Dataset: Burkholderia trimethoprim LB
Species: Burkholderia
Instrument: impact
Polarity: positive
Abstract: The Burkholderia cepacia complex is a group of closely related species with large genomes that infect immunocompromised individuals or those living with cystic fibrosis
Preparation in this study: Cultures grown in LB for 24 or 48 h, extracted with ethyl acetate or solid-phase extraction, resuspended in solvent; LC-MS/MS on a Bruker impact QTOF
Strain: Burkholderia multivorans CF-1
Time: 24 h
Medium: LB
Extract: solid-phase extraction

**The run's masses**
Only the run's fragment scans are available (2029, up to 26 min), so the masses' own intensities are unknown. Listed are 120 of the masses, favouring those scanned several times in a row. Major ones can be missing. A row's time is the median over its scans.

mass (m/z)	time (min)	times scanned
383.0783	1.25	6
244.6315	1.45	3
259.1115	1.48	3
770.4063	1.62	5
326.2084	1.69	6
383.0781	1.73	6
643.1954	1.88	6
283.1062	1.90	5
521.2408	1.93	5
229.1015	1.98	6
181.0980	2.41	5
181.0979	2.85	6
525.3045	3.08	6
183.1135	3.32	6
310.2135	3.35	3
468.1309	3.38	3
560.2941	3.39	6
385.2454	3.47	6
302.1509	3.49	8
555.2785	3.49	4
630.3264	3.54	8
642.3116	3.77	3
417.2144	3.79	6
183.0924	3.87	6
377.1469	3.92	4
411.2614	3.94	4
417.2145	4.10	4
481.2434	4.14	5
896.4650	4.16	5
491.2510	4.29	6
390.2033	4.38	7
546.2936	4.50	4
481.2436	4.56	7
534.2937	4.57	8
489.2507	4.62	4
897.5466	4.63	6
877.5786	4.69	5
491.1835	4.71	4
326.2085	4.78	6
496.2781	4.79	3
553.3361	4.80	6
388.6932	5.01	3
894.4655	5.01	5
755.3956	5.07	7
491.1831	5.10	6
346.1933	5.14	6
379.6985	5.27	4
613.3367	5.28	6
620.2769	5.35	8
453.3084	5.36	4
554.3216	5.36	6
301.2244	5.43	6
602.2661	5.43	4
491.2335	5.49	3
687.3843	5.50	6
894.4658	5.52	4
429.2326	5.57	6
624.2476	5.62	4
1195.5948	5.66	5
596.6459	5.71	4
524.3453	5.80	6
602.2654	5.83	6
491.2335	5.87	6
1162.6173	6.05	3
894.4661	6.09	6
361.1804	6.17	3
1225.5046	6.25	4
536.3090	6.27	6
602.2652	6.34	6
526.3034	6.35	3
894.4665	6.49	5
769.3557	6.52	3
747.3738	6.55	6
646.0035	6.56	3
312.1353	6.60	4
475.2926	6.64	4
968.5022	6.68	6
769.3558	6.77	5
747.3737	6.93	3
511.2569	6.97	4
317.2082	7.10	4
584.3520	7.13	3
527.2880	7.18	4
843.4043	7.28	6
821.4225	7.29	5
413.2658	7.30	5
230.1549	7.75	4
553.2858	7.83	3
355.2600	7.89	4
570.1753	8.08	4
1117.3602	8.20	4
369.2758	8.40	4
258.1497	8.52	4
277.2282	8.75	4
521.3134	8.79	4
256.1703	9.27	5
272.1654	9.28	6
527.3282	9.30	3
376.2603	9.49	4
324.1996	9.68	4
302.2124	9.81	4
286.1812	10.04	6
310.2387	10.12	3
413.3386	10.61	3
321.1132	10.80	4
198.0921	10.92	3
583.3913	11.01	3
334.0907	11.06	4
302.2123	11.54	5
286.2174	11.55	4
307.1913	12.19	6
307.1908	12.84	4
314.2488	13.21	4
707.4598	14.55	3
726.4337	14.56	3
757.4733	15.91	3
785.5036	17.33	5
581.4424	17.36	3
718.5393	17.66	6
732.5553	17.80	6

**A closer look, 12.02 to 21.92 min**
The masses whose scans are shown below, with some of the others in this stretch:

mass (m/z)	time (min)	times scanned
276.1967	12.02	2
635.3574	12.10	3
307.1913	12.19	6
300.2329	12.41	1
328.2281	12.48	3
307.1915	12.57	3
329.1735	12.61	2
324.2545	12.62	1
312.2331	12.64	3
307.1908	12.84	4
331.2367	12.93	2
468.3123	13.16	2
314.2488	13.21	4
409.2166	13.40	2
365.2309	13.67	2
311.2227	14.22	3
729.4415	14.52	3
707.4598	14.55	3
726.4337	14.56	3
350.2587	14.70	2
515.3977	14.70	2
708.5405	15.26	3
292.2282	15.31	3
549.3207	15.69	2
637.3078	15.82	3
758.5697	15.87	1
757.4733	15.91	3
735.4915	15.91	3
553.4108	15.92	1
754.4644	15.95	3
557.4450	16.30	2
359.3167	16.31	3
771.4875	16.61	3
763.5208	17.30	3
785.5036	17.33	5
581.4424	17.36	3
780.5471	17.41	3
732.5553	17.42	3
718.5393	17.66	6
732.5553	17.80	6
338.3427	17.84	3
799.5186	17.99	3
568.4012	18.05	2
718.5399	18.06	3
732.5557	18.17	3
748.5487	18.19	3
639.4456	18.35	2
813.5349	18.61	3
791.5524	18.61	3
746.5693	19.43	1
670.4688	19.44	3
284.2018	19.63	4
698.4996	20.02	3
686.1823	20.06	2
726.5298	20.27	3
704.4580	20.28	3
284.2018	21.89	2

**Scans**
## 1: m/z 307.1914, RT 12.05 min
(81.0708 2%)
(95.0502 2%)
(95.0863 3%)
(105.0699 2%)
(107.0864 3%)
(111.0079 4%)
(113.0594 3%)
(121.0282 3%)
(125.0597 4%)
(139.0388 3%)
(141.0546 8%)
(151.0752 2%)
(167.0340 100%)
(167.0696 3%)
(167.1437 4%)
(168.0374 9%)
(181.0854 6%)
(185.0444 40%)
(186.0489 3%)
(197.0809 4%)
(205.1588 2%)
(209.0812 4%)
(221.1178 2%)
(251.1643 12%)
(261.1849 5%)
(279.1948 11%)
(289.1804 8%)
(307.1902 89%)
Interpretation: Likely formula C18H26O4 ([M+H]+, ion C18H27O4+).
Peak assignments:
- 111.0079 = C5H3O3+
- 125.0597 = C7H9O2+
- 141.0546 = C7H9O3+
- 167.0340 = C8H7O4+
- 181.0854 = C10H13O3+
- 251.1643 = C15H23O3+ (loss of C3H4O)
- 261.1849 = C17H25O2+ (loss of CH2O2)
- 289.1804 = C18H25O3+ (loss of H2O)
- 307.1902 = C18H27O4+ (precursor)
Candidates for C18H26O4 [M+H]+, with the chance of each:
- 1-(2-hydroxy-5-propanoylfuran-3-yl)-2-methyldec-2-en-1-one, CCCCCCCC=C(C)C(=O)c1cc(C(=O)CC)oc1O: 0.20
- Iso-malleicyprol, CCCCCCCC=C(C)C(=O)c1cc(C2(O)CC2)oc1O: 0.17
- something else: 0.63

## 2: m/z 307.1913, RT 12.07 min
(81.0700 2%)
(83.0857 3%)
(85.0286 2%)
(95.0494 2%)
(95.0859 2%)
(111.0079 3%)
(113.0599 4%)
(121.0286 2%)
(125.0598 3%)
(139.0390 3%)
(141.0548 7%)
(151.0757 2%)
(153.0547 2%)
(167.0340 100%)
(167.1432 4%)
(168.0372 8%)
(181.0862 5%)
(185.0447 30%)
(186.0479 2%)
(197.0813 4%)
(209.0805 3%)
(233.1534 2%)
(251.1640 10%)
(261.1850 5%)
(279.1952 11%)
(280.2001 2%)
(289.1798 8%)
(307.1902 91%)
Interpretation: Likely formula C18H26O4 ([M+H]+, ion C18H27O4+).
Peak assignments:
- 141.0548 = C7H9O3+
- 167.0340 = C8H7O4+
- 167.1432 = C11H19O+
- 181.0862 = C10H13O3+
- 251.1640 = C15H23O3+ (loss of C3H4O)
- 261.1850 = C17H25O2+ (loss of CH2O2)
- 279.1952 = C17H27O3+ (loss of CO)
- 289.1798 = C18H25O3+ (loss of H2O)
- 307.1902 = C18H27O4+ (precursor)
Candidates for C18H26O4 [M+H]+, with the chance of each:
- 1-(2-hydroxy-5-propanoylfuran-3-yl)-2-methyldec-2-en-1-one, CCCCCCCC=C(C)C(=O)c1cc(C(=O)CC)oc1O: 0.20
- Iso-malleicyprol, CCCCCCCC=C(C)C(=O)c1cc(C2(O)CC2)oc1O: 0.17
- something else: 0.63

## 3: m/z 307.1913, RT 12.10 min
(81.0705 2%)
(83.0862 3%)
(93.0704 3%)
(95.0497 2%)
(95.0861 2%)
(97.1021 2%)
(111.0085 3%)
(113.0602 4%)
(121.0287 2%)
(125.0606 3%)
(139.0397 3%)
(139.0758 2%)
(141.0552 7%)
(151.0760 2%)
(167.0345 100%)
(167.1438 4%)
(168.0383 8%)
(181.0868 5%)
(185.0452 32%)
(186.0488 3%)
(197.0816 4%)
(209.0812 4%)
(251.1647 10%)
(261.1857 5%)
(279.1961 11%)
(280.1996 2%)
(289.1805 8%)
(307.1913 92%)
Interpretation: Likely formula C18H26O4 ([M+H]+, ion C18H27O4+).
Peak assignments:
- 141.0552 = C7H9O3+
- 167.0345 = C8H7O4+
- 167.1438 = C11H19O+
- 181.0868 = C10H13O3+
- 197.0816 = C10H13O4+
- 251.1647 = C15H23O3+ (loss of C3H4O)
- 261.1857 = C17H25O2+ (loss of CH2O2)
- 279.1961 = C17H27O3+ (loss of CO)
- 289.1805 = C18H25O3+ (loss of H2O)
- 307.1913 = C18H27O4+ (precursor)
Candidates for C18H26O4 [M+H]+, with the chance of each:
- 1-(2-hydroxy-5-propanoylfuran-3-yl)-2-methyldec-2-en-1-one, CCCCCCCC=C(C)C(=O)c1cc(C(=O)CC)oc1O: 0.20
- Iso-malleicyprol, CCCCCCCC=C(C)C(=O)c1cc(C2(O)CC2)oc1O: 0.17
- something else: 0.63

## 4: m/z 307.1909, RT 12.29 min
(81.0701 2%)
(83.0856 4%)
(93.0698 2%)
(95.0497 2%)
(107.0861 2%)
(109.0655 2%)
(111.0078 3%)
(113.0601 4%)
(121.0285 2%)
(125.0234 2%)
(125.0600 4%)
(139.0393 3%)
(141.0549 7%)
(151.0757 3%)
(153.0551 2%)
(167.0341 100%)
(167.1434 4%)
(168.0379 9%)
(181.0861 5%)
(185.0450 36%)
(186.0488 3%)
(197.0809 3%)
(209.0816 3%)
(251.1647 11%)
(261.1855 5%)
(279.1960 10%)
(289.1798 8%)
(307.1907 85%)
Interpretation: Likely formula C18H26O4 ([M+H]+, ion C18H27O4+).
Peak assignments:
- 83.0856 = C6H11+
- 141.0549 = C7H9O3+
- 167.0341 = C8H7O4+
- 167.1434 = C11H19O+
- 181.0861 = C10H13O3+
- 251.1647 = C15H23O3+ (loss of C3H4O)
- 261.1855 = C17H25O2+ (loss of CH2O2)
- 279.1960 = C17H27O3+ (loss of CO)
- 289.1798 = C18H25O3+ (loss of H2O)
- 307.1907 = C18H27O4+ (precursor)
Candidates for C18H26O4 [M+H]+, with the chance of each:
- 1-(2-hydroxy-5-propanoylfuran-3-yl)-2-methyldec-2-en-1-one, CCCCCCCC=C(C)C(=O)c1cc(C(=O)CC)oc1O: 0.20
- Iso-malleicyprol, CCCCCCCC=C(C)C(=O)c1cc(C2(O)CC2)oc1O: 0.17
- something else: 0.63

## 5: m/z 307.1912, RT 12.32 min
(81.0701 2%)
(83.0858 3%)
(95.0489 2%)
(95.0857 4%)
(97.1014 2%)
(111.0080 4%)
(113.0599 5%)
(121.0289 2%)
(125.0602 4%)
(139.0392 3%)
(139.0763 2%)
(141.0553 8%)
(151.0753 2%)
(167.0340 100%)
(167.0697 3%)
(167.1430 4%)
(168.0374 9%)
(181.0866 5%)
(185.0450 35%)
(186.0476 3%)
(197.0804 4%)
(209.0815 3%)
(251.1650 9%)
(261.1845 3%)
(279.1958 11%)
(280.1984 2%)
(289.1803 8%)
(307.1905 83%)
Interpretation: Likely formula C18H26O4 ([M+H]+, ion C18H27O4+).
Peak assignments:
- 113.0599 = C6H9O2+
- 125.0602 = C7H9O2+
- 141.0553 = C7H9O3+
- 167.0340 = C8H7O4+
- 167.1430 = C11H19O+
- 181.0866 = C10H13O3+
- 197.0804 = C10H13O4+
- 251.1650 = C15H23O3+ (loss of C3H4O)
- 279.1958 = C17H27O3+ (loss of CO)
- 289.1803 = C18H25O3+ (loss of H2O)
- 307.1905 = C18H27O4+ (precursor)
Candidates for C18H26O4 [M+H]+, with the chance of each:
- 1-(2-hydroxy-5-propanoylfuran-3-yl)-2-methyldec-2-en-1-one, CCCCCCCC=C(C)C(=O)c1cc(C(=O)CC)oc1O: 0.20
- Iso-malleicyprol, CCCCCCCC=C(C)C(=O)c1cc(C2(O)CC2)oc1O: 0.17
- something else: 0.63

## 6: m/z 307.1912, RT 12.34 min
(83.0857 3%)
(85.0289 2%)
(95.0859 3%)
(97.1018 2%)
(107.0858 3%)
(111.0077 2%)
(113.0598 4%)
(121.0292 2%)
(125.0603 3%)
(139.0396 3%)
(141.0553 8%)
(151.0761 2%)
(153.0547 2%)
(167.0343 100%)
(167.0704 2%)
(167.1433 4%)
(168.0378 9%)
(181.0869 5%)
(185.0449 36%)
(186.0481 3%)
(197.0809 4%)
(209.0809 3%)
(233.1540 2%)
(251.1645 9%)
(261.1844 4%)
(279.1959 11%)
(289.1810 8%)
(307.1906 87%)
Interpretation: Likely formula C18H26O4 ([M+H]+, ion C18H27O4+).
Peak assignments:
- 113.0598 = C6H9O2+
- 141.0553 = C7H9O3+
- 167.0343 = C8H7O4+
- 167.1433 = C11H19O+
- 181.0869 = C10H13O3+
- 197.0809 = C10H13O4+
- 251.1645 = C15H23O3+ (loss of C3H4O)
- 279.1959 = C17H27O3+ (loss of CO)
- 289.1810 = C18H25O3+ (loss of H2O)
- 307.1906 = C18H27O4+ (precursor)
Candidates for C18H26O4 [M+H]+, with the chance of each:
- 1-(2-hydroxy-5-propanoylfuran-3-yl)-2-methyldec-2-en-1-one, CCCCCCCC=C(C)C(=O)c1cc(C(=O)CC)oc1O: 0.20
- Iso-malleicyprol, CCCCCCCC=C(C)C(=O)c1cc(C2(O)CC2)oc1O: 0.17
- something else: 0.63

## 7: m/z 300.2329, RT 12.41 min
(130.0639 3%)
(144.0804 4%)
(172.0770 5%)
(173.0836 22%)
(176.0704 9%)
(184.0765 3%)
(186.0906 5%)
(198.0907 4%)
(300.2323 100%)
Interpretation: Likely formula C20H29NO ([M+H]+, ion C20H30NO+). Likely class: Quinolines and derivatives. A better scan would help confirm this.
Peak assignments:
- 144.0804 = C10H10N+
- 172.0770 = C11H10NO+
- 173.0836 = C11H11NO+•
- 300.2323 = C20H30NO+ (precursor)
Candidates for C20H29NO [M+H]+, with the chance of each:
- 1-methyl-2-n-decylquinolin-4(1h)-one, CCCCCCCCCCc1cc(=O)c2ccccc2n1C: 0.12
- something else: 0.88

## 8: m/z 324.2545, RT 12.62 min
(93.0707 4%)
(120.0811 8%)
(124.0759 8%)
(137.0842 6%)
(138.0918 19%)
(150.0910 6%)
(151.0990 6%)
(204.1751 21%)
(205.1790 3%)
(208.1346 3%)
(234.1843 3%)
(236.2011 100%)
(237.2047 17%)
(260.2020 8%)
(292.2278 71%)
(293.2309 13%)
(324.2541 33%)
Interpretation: Best ion formula, uncertain: C19H34NO3+.
Peak assignments:
- 120.0811 = C8H10N+
- 124.0759 = C7H10NO+
- 138.0918 = C8H12NO+
- 150.0910 = C9H12NO+
- 204.1751 = C14H22N+
- 236.2011 = C15H26NO+ (loss of C4H8O2)
- 260.2020 = C17H26NO+
- 292.2278 = C18H30NO2+ (loss of CH4O)
- 324.2541 = C19H34NO3+ (precursor)

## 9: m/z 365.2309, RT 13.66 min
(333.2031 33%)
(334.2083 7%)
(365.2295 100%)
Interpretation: Likely formula C19H34O5 ([M+Na]+, ion C19H34NaO5+).

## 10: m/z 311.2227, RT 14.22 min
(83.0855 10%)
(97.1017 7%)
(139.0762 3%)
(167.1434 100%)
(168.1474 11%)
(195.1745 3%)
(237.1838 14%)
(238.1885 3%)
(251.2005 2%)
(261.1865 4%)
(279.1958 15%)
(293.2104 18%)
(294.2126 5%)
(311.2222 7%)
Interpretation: Likely formula C18H30O4 ([M+H]+, ion C18H31O4+).
Peak assignments:
- 83.0855 = C6H11+
- 97.1017 = C7H13+
- 167.1434 = C11H19O+
- 279.1958 = C17H27O3+ (loss of CH4O)
- 311.2222 = C18H31O4+ (precursor)

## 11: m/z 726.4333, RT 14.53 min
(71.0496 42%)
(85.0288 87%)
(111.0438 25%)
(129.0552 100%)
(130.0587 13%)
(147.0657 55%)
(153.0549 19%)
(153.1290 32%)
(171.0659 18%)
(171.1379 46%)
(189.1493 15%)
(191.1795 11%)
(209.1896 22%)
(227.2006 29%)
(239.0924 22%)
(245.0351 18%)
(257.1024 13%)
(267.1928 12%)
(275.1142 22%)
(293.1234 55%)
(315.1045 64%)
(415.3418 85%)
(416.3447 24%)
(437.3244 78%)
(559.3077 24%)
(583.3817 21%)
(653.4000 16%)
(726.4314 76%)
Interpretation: Low-mass fragments fit 171.1379 C10H19O2+, 171.0659 C8H11O4+, 153.0549 C8H9O3+, 147.0657 C6H11O4+, 129.0552 C6H9O3+, 111.0438 C6H7O2+, 85.0288 C4H5O2+, 71.0496 C4H7O+.

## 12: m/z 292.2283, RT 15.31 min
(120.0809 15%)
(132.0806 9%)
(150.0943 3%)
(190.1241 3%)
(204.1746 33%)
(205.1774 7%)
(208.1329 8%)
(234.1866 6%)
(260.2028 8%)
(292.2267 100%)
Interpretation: Likely formula C18H29NO2 ([M+H]+, ion C18H30NO2+).
Peak assignments:
- 120.0809 = C8H10N+
- 132.0806 = C9H10N+
- 204.1746 = C14H22N+ (loss of C4H8O2)
- 208.1329 = C12H18NO2+ (loss of C6H12)
- 234.1866 = C15H24NO+ (loss of C3H6O)
- 292.2267 = C18H30NO2+ (precursor)

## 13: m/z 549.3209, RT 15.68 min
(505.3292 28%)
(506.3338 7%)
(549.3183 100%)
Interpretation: Likely formula C32H46O6 ([M+Na]+, ion C32H46NaO6+).
Peak assignments:
- 505.3292 = C31H46NaO4+ (loss of CO2)
- 549.3183 = C32H46NaO6+ (precursor)

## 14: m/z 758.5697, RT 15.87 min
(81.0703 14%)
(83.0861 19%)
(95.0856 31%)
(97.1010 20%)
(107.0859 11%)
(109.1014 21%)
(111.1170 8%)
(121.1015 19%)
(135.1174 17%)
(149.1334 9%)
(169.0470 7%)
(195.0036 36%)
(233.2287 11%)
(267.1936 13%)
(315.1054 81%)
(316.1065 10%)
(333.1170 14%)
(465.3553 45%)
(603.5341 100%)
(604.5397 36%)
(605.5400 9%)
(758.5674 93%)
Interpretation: Best ion formula, uncertain: C42H81NO8P+.

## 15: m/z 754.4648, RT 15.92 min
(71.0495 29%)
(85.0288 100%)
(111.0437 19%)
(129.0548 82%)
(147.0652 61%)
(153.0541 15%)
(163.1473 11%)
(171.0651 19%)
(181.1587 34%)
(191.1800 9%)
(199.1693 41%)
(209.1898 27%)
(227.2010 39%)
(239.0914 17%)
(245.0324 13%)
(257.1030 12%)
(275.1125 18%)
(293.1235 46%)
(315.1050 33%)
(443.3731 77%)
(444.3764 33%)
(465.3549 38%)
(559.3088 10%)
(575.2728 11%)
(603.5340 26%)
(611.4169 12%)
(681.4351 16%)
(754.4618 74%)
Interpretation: Low-mass fragments fit 129.0548 C6H9O3+, 85.0288 C4H5O2+, 71.0495 C4H7O+.

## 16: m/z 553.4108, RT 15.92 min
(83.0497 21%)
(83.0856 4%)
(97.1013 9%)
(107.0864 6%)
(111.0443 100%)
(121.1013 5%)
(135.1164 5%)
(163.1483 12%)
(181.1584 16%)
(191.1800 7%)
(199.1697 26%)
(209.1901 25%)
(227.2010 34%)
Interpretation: Candidate ion formulas, none certain: C32H57O7+, score 0.75. Top candidate: [M+H]+ of C32H56O7. Under C32H57O7+: peaks explained: 227.2010 C14H27O2+, 209.1901 C14H25O+, 199.1697 C12H23O2+, 191.1800 C14H23+, 181.1584 C12H21O+, 163.1483 C12H19+, 135.1164 C10H15+, 121.1013 C9H13+, 111.0443 C6H7O2+, 107.0864 C8H11+, 97.1013 C7H13+, 83.0856 C6H11+, 83.0497 C5H7O+.

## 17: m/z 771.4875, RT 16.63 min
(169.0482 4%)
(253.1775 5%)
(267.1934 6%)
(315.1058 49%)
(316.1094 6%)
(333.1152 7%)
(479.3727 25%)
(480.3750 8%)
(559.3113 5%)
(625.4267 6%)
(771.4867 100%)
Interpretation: Likely formula C39H72O13 ([M+Na]+, ion C39H72NaO13+).
Peak assignments:
- 169.0482 = C6H10NaO4+
- 253.1775 = C13H26NaO3+
- 267.1934 = C14H28NaO3+
- 315.1058 = C12H20NaO8+
- 771.4867 = C39H72NaO13+ (precursor)
Candidates for C39H72O13 [M+Na]+, with the chance of each:
- CCCCCCCCCCCC(CC(=O)OC(CCCCCCCCCC)CC(=O)O)OC1OC(C)C(O)C(O)C1OC1OC(C)C(O)C(O)C1O (in silico): 0.13
- CCCCCCCCCCCC(CC(=O)O)OC(=O)CC(CCCCCCCCCC)OC1OC(C)C(O)C(O)C1OC1OC(C)C(O)C(O)C1O (in silico): 0.04
- something else: 0.83

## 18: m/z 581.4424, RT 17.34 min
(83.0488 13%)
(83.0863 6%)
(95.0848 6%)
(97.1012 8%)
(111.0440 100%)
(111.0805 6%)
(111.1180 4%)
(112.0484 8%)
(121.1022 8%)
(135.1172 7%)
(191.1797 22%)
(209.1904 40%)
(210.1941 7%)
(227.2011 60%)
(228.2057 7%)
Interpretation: Candidate ion formulas, none certain: C34H61O7+, score 0.88. Top candidate: [M+H]+ of C34H60O7. Under C34H61O7+: fragment formulas: 227.2011 C14H27O2+, 209.1904 C14H25O+, 191.1797 C14H23+, 135.1172 C10H15+, 121.1022 C9H13+, 111.1180 C8H15+, 111.0805 C7H11O+, 111.0440 C6H7O2+, 97.1012 C7H13+, 95.0848 C7H11+, 83.0863 C6H11+, 83.0488 C5H7O+.

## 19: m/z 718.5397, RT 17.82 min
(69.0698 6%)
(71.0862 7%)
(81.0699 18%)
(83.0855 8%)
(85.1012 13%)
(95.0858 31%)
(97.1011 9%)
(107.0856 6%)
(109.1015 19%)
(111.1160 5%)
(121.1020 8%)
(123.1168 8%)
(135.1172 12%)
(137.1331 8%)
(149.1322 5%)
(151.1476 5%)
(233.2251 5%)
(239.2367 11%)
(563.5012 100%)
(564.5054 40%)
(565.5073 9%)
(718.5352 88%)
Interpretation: Low-mass fragments fit 137.1331 C10H17+, 135.1172 C10H15+, 123.1168 C9H15+, 109.1015 C8H13+, 107.0856 C8H11+, 97.1011 C7H13+, 95.0858 C7H11+, 85.1012 C6H13+, 83.0855 C6H11+, 81.0699 C6H9+, 71.0862 C5H11+, 69.0698 C5H9+.

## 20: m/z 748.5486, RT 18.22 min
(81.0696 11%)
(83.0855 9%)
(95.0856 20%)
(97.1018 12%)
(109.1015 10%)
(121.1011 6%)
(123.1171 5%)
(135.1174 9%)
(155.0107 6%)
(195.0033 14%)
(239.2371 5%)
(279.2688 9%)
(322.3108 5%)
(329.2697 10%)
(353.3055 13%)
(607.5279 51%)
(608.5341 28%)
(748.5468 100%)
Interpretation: Composition C40H79NO9P+; not identified further. Likely class: Glycerophospholipids.
Peak assignments:
- 81.0696 = C6H9+
- 83.0855 = C6H11+
- 95.0856 = C7H11+
- 97.1018 = C7H13+
- 109.1015 = C8H13+
- 121.1011 = C9H13+
- 123.1171 = C9H15+
- 135.1174 = C10H15+
- 155.0107 = C3H8O5P+
- 239.2371 = C16H31O+
- 279.2688 = C19H35O+
- 322.3108 = C21H40NO+
- 329.2697 = C19H37O4+
- 353.3055 = C22H41O3+
- 748.5468 = C40H79NO9P+ (precursor)

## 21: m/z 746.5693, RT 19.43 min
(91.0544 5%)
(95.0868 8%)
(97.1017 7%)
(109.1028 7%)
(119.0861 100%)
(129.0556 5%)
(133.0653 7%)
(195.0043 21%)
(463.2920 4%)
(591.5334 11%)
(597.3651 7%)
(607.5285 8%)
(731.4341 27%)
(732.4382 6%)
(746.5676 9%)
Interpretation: Low-mass fragments fit 119.0861 C9H11+, 97.1017 C7H13+, 91.0544 C7H7+.

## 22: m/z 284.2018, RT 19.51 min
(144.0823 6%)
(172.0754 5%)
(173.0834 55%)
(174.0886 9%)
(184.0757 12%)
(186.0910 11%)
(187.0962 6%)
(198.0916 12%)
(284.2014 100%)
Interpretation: [M+H]+ of C19H25NO; best candidate, uncertain: 3-methyl-2-[(E)-non-2-enyl]-1H-quinolin-4-one, CCCCCCC=CCc1[nH]c2ccccc2c(=O)c1C. Likely class: Quinolines and derivatives.
Peak assignments:
- 172.0754 = C11H10NO+
- 173.0834 = C11H11NO+•
- 184.0757 = C12H10NO+
- 186.0910 = C12H12NO+ (loss of C7H14)
- 198.0916 = C13H12NO+ (loss of C6H14)
- 284.2014 = C19H26NO+ (precursor)
Candidates for C19H25NO [M+H]+, with the chance of each:
- 3-methyl-2-[(E)-non-2-enyl]-1H-quinolin-4-one, CCCCCCC=CCc1[nH]c2ccccc2c(=O)c1C: 0.62
- 2-methyl-3-[(Z)-non-2-enyl]-1H-quinolin-4-one, CCCCCCC=CCc1c(C)[nH]c2ccccc2c1=O: 0.06
- something else: 0.32

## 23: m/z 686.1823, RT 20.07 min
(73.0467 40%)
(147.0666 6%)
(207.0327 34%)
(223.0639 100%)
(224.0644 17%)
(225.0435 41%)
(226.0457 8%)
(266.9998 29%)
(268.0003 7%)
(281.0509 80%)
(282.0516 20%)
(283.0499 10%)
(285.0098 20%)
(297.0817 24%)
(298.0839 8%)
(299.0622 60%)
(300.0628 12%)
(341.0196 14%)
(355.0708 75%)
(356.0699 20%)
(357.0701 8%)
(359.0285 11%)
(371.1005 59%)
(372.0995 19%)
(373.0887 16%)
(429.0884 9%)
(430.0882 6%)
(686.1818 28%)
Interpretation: Low-mass fragments fit 147.0666 C7H7N4+.

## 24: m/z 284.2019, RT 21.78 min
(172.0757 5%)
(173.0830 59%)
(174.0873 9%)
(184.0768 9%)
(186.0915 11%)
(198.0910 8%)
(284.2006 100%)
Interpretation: [M+H]+ of C19H25NO; best candidate, uncertain: 3-methyl-2-[(E)-non-2-enyl]-1H-quinolin-4-one, CCCCCCC=CCc1[nH]c2ccccc2c(=O)c1C. Likely class: Quinolines and derivatives.
Peak assignments:
- 172.0757 = C11H10NO+
- 173.0830 = C11H11NO+•
- 184.0768 = C12H10NO+
- 186.0915 = C12H12NO+ (loss of C7H14)
- 198.0910 = C13H12NO+ (loss of C6H14)
- 284.2006 = C19H26NO+ (precursor)
Candidates for C19H25NO [M+H]+, with the chance of each:
- 3-methyl-2-[(E)-non-2-enyl]-1H-quinolin-4-one, CCCCCCC=CCc1[nH]c2ccccc2c(=O)c1C: 0.61
- 2-methyl-3-[(Z)-non-2-enyl]-1H-quinolin-4-one, CCCCCCC=CCc1c(C)[nH]c2ccccc2c1=O: 0.06
- something else: 0.33

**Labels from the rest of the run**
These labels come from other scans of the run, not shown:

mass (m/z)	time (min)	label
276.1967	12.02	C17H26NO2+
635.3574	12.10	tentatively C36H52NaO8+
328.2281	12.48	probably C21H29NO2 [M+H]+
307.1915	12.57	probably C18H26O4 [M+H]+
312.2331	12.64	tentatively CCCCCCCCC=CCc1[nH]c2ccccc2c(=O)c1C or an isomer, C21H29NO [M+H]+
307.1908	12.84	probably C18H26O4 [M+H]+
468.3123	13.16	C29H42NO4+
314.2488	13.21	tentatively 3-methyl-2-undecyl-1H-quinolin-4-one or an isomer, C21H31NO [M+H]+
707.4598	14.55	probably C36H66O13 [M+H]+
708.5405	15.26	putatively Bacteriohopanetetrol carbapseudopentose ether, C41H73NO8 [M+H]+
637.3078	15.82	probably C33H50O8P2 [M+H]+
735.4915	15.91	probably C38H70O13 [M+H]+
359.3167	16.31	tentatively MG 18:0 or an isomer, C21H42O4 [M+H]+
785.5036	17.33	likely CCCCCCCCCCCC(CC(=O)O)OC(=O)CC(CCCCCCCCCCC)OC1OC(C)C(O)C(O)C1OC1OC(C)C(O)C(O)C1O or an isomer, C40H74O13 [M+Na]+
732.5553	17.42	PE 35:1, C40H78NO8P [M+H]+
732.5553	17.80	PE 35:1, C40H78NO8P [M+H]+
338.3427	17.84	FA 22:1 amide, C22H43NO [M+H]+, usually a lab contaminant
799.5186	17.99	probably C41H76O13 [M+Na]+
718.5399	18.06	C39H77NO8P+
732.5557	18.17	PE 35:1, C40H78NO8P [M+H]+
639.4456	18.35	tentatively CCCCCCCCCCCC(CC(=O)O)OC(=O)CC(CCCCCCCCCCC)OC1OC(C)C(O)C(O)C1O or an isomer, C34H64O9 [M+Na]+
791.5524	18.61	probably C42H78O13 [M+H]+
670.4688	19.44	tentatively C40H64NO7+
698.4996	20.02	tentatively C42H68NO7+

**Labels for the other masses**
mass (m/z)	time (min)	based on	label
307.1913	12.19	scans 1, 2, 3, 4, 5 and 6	probably C18H26O4 [M+H]+
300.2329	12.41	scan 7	probably C20H29NO [M+H]+
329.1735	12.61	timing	probably [M+Na]+ of the molecule that gives 307.1915 (C18H26O4)
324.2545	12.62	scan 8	tentatively C19H34NO3+
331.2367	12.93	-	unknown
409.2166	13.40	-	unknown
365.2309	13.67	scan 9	probably C19H34O5 [M+Na]+
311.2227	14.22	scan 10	probably C18H30O4 [M+H]+
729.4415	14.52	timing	probably [M+Na]+ of the molecule that gives 707.4598 (C36H66O13)
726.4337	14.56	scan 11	unknown
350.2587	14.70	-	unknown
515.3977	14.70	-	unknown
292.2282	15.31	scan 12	probably C18H29NO2 [M+H]+
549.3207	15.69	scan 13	probably C32H46O6 [M+Na]+
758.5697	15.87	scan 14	tentatively C42H81NO8P+
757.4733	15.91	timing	probably [M+Na]+ of the molecule that gives 735.4915 (C38H70O13)
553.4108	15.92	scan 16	unknown
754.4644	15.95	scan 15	unknown
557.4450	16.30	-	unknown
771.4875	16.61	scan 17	probably C39H72O13 [M+Na]+
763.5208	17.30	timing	probably [M+H]+ of the molecule that gives 785.5036 (C40H74O13)
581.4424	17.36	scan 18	unknown
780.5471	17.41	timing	probably [M+NH4]+ of the molecule that gives 785.5036 (C40H74O13)
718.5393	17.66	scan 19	unknown
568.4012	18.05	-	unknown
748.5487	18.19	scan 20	C40H79NO9P+
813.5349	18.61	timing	probably [M+Na]+ of the molecule that gives 791.5524 (C42H78O13)
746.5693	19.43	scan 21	unknown
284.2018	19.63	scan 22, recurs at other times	tentatively 3-methyl-2-[(E)-non-2-enyl]-1H-quinolin-4-one, C19H25NO [M+H]+ (perhaps background, or a peak's tail)
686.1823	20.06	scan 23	unknown
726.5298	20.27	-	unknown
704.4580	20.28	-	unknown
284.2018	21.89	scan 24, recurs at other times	tentatively 3-methyl-2-[(E)-non-2-enyl]-1H-quinolin-4-one, C19H25NO [M+H]+ (perhaps background, or a peak's tail)

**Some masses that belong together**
- At 12.57 min, 2 masses probably come from one molecule, C18H26O4: 307.1915 [M+H]+ and 329.1735 [M+Na]+.
- At 14.55 min, 2 masses probably come from one molecule, C36H66O13: 707.4598 [M+H]+ and 729.4415 [M+Na]+.
- At 15.91 min, 2 masses probably come from one molecule, C38H70O13: 735.4915 [M+H]+ and 757.4733 [M+Na]+.
- At 17.33 min, 3 masses probably come from one molecule, likely CCCCCCCCCCCC(CC(=O)O)OC(=O)CC(CCCCCCCCCCC)OC1OC(C)C(O)C(O)C1OC1OC(C)C(O)C(O)C1O or an isomer (C40H74O13): 785.5036 [M+Na]+, 763.5208 [M+H]+ and 780.5471 [M+NH4]+.
- At 18.61 min, 2 masses probably come from one molecule, C42H78O13: 791.5524 [M+H]+ and 813.5349 [M+Na]+.